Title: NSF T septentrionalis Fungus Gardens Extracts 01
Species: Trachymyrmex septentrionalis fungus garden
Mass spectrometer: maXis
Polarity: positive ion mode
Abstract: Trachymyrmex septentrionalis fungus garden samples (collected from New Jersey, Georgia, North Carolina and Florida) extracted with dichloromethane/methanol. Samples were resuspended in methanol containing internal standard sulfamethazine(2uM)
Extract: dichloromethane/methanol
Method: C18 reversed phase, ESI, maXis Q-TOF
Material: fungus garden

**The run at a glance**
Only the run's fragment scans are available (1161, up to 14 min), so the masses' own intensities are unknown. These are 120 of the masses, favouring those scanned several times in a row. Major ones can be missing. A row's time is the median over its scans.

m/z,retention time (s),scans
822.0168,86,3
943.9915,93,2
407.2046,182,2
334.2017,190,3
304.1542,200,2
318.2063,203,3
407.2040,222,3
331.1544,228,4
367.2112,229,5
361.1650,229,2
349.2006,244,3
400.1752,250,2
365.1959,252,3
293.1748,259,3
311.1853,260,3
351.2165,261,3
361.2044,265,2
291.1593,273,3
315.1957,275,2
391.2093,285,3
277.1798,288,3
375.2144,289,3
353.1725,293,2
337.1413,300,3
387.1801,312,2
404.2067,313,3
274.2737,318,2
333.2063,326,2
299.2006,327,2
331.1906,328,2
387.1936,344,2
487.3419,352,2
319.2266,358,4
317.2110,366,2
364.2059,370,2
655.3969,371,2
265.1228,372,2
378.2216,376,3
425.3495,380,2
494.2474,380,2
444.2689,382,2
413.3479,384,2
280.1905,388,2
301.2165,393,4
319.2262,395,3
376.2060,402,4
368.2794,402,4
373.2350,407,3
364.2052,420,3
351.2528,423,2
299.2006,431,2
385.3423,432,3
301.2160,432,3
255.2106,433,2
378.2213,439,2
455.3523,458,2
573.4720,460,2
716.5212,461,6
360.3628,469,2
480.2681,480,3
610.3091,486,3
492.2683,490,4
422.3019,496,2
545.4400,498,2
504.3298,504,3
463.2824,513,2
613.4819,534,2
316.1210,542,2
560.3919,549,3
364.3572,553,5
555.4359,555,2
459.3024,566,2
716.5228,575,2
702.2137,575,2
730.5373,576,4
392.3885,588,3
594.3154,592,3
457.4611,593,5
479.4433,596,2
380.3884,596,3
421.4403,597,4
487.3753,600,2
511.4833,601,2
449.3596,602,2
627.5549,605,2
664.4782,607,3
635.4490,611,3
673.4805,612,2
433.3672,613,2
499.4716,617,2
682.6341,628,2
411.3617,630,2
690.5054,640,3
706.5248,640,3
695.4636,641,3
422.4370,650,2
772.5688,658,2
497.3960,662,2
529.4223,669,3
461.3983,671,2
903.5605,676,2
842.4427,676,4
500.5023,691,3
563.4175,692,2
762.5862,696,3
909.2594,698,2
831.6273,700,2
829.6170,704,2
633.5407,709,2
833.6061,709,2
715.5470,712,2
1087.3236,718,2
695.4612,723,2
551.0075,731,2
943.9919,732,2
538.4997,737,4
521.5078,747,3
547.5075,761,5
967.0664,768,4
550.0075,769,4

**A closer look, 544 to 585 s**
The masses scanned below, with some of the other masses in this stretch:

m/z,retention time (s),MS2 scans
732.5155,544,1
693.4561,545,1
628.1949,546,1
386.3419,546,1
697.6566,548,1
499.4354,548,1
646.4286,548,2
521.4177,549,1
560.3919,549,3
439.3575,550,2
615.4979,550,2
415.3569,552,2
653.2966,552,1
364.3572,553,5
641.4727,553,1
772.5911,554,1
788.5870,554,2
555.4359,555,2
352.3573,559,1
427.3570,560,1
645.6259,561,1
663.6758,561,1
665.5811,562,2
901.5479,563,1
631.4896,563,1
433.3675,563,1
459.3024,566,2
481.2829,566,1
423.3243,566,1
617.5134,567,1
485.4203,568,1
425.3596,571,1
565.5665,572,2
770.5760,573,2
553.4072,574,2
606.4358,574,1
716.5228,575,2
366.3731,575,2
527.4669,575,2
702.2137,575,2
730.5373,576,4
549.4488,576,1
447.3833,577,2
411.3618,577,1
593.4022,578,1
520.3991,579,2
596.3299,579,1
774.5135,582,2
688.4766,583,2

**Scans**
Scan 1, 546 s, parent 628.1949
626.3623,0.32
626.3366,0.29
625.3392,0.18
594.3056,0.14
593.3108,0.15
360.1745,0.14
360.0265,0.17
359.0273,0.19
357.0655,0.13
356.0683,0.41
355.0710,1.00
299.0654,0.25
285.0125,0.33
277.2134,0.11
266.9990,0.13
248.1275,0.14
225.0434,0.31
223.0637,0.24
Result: Likely siloxane background ion. This scan alone may not settle the call.

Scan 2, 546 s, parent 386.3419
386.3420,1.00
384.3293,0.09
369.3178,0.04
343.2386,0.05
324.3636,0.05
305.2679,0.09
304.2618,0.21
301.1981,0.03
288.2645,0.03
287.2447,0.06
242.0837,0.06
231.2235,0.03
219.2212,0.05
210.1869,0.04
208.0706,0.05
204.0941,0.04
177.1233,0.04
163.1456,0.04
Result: Best ion formula, uncertain: C26H44NO+.

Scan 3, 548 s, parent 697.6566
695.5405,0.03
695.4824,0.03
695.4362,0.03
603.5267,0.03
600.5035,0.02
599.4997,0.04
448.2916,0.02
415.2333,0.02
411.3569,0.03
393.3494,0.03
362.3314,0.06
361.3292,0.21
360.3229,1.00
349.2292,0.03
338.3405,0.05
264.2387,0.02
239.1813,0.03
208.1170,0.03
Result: Composition C44H86N2NaO2+; not identified further. This scan alone may not settle the call.
Peaks: 360.3229 C22H43NNaO+; 338.3405 C22H44NO+

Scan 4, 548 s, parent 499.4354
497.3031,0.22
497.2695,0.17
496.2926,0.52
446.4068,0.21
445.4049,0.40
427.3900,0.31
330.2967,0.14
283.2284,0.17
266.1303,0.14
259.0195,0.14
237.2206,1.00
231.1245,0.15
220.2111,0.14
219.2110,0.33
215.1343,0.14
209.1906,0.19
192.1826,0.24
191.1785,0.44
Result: Best ion formula, uncertain: C30H59O5+.

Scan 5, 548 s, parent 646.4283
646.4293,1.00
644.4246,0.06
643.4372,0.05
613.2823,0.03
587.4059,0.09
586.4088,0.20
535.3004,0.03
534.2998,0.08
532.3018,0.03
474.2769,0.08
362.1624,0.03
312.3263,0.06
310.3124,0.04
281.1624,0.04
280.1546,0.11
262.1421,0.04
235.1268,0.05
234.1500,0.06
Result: Best ion formula, uncertain: C35H61NNaO8+. This scan alone may not settle the call.

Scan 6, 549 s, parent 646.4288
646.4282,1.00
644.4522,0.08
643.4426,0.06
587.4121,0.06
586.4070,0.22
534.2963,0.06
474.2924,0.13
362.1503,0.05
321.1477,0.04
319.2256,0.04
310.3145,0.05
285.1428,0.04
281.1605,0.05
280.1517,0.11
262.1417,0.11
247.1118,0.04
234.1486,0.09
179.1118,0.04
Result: C35H61NNaO8+; most likely C35H61NO8 as [M+Na]+. No structure assigned. This scan alone may not settle the call.
Peaks: 646.4282 C35H61NNaO8+ (precursor); 586.4070 C33H57NNaO6+; 474.2924 C26H43NaO6+•; 321.1477 C21H21O3+; 281.1605 C12H25O7+; 280.1517 C13H23NNaO4+; 262.1417 C13H21NNaO3+; 247.1118 C18H15O+; 234.1486 C14H20NO2+

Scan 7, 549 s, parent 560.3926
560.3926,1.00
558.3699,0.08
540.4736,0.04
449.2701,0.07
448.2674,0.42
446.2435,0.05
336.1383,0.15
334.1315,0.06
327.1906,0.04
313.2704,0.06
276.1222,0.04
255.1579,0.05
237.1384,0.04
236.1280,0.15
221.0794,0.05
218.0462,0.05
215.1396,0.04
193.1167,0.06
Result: C31H55NNaO6+; most likely C31H55NO6 as [M+Na]+. No structure assigned. This scan alone may not settle the call.
Peaks: 560.3926 C31H55NNaO6+ (precursor); 448.2674 C23H39NNaO6+; 276.1222 C15H18NO4+; 255.1579 C14H23O4+; 236.1280 C13H18NO3+; 215.1396 C13H20NaO+

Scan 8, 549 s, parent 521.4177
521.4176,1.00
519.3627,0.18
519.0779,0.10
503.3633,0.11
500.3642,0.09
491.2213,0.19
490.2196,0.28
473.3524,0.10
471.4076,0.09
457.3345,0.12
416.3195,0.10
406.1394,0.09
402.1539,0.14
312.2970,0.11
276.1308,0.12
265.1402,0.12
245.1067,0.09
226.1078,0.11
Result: Best ion formula, uncertain: C30H58NaO5+. This ion alone may not settle the call.

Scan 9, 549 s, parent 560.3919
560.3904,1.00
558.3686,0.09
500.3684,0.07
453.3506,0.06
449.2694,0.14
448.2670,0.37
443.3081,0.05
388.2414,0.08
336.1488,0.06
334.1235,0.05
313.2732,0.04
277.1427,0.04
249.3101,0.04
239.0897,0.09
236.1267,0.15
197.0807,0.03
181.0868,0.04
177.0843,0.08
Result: Best ion formula, uncertain: C31H55NNaO6+. This scan alone may not settle the call.

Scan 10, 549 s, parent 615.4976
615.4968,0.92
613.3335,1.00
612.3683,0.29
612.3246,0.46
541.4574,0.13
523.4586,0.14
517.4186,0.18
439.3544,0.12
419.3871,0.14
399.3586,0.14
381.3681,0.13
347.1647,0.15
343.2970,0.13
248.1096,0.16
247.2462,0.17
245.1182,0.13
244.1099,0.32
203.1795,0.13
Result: Best ion formula, uncertain: C39H67O5+. This scan alone may not settle the call. Some main peaks are unassigned, so the spectrum may be mixed.

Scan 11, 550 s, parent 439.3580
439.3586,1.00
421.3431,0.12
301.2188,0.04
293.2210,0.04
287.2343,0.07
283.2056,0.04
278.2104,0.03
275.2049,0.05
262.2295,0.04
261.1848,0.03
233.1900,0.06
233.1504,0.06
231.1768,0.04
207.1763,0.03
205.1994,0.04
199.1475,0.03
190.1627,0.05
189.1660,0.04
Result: Best ion formula, uncertain: C30H47O2+. This scan alone may not settle the call.

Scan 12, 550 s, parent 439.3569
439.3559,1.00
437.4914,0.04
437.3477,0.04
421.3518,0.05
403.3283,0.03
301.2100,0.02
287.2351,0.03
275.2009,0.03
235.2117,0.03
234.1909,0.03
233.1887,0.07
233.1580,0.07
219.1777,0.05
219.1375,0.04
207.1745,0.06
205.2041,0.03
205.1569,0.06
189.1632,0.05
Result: Composition C30H47O2+; not identified further.

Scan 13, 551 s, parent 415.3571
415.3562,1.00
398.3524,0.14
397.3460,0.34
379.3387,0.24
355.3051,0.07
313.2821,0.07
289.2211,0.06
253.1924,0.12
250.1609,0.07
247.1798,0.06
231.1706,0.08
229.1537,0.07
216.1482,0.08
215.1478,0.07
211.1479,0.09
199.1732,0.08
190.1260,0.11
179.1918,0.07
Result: Composition C28H47O2+; not identified further.

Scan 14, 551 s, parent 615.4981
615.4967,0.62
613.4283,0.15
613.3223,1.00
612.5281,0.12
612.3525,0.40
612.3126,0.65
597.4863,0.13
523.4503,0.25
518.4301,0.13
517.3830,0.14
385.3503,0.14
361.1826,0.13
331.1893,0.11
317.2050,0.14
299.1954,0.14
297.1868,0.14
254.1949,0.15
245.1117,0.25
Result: Best ion formula, uncertain: C39H67O5+. Some main peaks are unassigned, so the spectrum may be mixed.

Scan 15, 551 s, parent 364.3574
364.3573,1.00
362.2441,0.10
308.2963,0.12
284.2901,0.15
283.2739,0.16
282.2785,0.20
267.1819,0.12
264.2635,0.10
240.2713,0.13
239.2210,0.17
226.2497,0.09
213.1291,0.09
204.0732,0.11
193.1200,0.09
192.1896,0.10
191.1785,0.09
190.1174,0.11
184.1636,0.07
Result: Best ion formula, uncertain: C24H46NO+.

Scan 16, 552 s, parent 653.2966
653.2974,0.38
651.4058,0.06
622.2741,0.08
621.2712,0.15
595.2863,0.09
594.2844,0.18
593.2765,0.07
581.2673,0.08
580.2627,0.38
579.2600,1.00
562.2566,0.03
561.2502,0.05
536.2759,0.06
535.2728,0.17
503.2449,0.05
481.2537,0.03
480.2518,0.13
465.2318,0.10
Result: C37H41N4O7+; most likely C37H40N4O7 as [M+H]+. No structure assigned.
Possible structures for C37H40N4O7 [M+H]+ (probability): C=Cc1c2[nH]c(c1C)C=C1N=C(C(=C(O)C(=O)OC)C3=NC(=CC4=NC(=C2)C(C)=C4CC)C(C)=C3C(=O)OC)C(CCC(=O)OC)C1C: 0.13; other: 0.87
Peaks: 653.2974 C37H41N4O7+ (precursor); 621.2712 C36H37N4O6+; 593.2765 C35H37N4O5+; 579.2600 C34H35N4O5+; 561.2502 C34H33N4O4+; 535.2728 C35H37NO4+•; 503.2449 C32H31N4O2+; 480.2518 C32H34NO3+

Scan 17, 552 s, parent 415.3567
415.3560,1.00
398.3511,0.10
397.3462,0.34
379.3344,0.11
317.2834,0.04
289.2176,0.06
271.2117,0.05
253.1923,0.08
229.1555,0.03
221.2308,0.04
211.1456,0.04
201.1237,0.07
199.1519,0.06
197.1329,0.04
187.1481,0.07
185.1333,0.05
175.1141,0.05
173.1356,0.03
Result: Composition C28H47O2+; not identified further.
Possible structures (probability): CC(C)C(C)CC(O)C(C)C1CCC2C3=CC=C4CC(O)CCC4(C)C3CCC21C as [M+H]+: 0.19; CC(C)CCCC(C)C1CCC2C3C(=O)C4CC45CC(O)CCC5(C)C3CCC12C as [M+H]+: 0.07; CC(C)C(C)C=CC(C)C1CCC2C3CC=C4CC(O)CCC4(C)C3CC(O)C12C as [M+H]+: 0.06; CC(C)C(C)CCC(C)C1CCC2C3=CC4OC45CC(O)CCC5(C)C3CCC21C as [M+H]+: 0.04; ergosta-7-ene-3beta,5alpha,6beta-triol, CC(C)C(C)CCC(C)C1CCC2C3=CC(O)C4(O)CC(O)CCC4(C)C3CCC21C as [M+H-H2O]+: 0.04; other: 0.60
Peaks: 415.3560 C28H47O2+ (precursor); 397.3462 C28H45O+; 379.3344 C28H43+; 317.2834 C22H37O+; 197.1329 C15H17+; 187.1481 C14H19+; 185.1333 C14H17+

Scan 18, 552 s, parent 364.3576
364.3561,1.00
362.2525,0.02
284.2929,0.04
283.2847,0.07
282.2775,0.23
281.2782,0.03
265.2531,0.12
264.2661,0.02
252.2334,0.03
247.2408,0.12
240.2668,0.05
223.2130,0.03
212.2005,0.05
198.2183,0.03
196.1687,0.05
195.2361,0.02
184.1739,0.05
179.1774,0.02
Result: Best ion formula, uncertain: C24H46NO+.

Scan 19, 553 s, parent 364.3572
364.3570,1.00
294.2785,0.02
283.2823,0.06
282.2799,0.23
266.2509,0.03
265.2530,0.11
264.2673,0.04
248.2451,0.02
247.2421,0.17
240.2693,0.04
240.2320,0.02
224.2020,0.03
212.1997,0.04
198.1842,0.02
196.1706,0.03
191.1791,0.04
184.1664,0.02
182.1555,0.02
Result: C24H46NO+; most likely C24H45NO as [M+H]+. No structure assigned.
Peaks: 364.3570 C24H46NO+ (precursor); 294.2785 C19H36NO+; 282.2799 C18H36NO+; 265.2530 C18H33O+; 264.2673 C18H34N+; 247.2421 C18H31+; 240.2693 C16H34N+; 240.2320 C15H30NO+; 212.1997 C13H26NO+; 198.1842 C12H24NO+; 191.1791 C14H23+

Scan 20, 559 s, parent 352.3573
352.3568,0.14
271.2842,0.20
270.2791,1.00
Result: C23H46NO+; most likely C23H45NO as [M+H]+. No structure assigned.
Possible structures for C23H45NO [M+H]+ (probability): N-cyclohexylheptadecanamide, CCCCCCCCCCCCCCCCC(=O)NC1CCCCC1: 0.25; CCCCCCCCCCCCCCCC(=O)N(C)C1CCCCC1 (in silico): 0.04; other: 0.71
Peaks: 352.3568 C23H46NO+ (precursor); 270.2791 C17H36NO+

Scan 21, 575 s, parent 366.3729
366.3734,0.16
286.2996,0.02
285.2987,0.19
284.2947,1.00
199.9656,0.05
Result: Composition C24H48NO+; not identified further. May be an in-source fragment.
Peaks: 366.3734 C24H48NO+ (precursor); 284.2947 C18H38NO+

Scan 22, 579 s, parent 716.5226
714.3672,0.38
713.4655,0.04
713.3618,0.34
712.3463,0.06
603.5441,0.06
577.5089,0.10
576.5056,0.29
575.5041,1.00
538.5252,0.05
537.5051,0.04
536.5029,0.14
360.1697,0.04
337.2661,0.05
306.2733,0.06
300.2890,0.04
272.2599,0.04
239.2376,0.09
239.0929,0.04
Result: phosphatidylethanolamine; PE 34:2; C39H74NO8P; [M+H]+.
Peaks: 575.5041 C37H67O4+; 536.5029 C34H66NO3+; 239.2376 C16H31O+

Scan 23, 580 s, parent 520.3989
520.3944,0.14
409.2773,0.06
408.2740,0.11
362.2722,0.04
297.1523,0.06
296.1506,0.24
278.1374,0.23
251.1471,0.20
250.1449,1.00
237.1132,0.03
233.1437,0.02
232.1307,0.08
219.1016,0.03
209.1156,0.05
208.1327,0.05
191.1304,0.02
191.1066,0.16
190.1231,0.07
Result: Best ion formula, uncertain: C31H54NO5+. This scan alone may not settle the call.

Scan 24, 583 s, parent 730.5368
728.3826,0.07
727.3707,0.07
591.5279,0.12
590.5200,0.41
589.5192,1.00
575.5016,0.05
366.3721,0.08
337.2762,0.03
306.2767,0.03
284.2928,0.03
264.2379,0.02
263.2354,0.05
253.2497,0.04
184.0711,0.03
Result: phosphatidylethanolamine; PE 35:2; C40H76NO8P; [M+H]+.
Peaks: 589.5192 C38H69O4+; 575.5016 C37H67O4+; 366.3721 C24H48NO+; 263.2354 C18H31O+

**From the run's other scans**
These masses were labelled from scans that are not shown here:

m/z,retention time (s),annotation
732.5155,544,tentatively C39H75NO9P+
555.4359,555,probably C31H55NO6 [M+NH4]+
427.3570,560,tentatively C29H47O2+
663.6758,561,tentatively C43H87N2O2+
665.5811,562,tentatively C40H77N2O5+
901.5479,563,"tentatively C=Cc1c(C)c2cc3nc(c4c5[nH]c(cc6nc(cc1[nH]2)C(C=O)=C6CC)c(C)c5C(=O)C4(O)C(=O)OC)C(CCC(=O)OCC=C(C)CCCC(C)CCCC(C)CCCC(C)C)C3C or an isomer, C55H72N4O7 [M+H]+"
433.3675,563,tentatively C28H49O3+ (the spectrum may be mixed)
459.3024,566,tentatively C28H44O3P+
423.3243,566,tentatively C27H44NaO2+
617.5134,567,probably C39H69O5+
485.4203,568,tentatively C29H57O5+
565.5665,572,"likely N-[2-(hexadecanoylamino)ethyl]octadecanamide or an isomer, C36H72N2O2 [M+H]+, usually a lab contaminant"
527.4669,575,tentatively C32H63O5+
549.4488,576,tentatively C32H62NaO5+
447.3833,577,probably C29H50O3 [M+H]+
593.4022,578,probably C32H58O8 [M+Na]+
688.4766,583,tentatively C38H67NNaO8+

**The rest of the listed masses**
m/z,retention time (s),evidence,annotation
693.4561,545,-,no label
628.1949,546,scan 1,probably a siloxane background ion
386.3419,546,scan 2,tentatively C26H44NO+
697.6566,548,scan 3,probably C44H86N2NaO2+
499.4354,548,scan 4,tentatively C30H59O5+
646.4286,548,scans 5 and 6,probably C35H61NO8 [M+Na]+
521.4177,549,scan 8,tentatively C30H58NaO5+
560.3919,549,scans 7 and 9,probably C31H55NO6 [M+Na]+
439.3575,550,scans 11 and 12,tentatively C30H47O2+
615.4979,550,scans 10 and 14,tentatively C39H67O5+ (the spectrum may be mixed)
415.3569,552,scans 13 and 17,probably C28H47O2+
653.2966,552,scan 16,probably C37H40N4O7 [M+H]+
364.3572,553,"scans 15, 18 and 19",probably C24H45NO [M+H]+
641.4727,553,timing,probably [M+NH4]+ of the molecule that gives 646.4286 (C35H61NO8)
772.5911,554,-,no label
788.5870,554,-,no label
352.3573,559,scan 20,probably C23H45NO [M+H]+
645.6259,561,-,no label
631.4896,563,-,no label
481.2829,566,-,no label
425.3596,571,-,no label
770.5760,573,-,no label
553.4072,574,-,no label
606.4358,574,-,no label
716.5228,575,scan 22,"PE 34:2, C39H74NO8P [M+H]+"
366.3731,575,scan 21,C24H48NO+
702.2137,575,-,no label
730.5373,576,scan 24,"PE 35:2, C40H76NO8P [M+H]+"
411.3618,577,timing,probably [M+H-2H2O]+ of the molecule that gives 447.3833 (C29H50O3)
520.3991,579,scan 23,tentatively C31H54NO5+
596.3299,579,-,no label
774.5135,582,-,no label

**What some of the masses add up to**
- At 548 s, 2 masses probably come from one molecule, C35H61NO8: 646.4286 [M+Na]+ and 641.4727 [M+NH4]+.
- At 577 s, 2 masses probably come from one molecule, C29H50O3: 447.3833 [M+H]+ and 411.3618 [M+H-2H2O]+.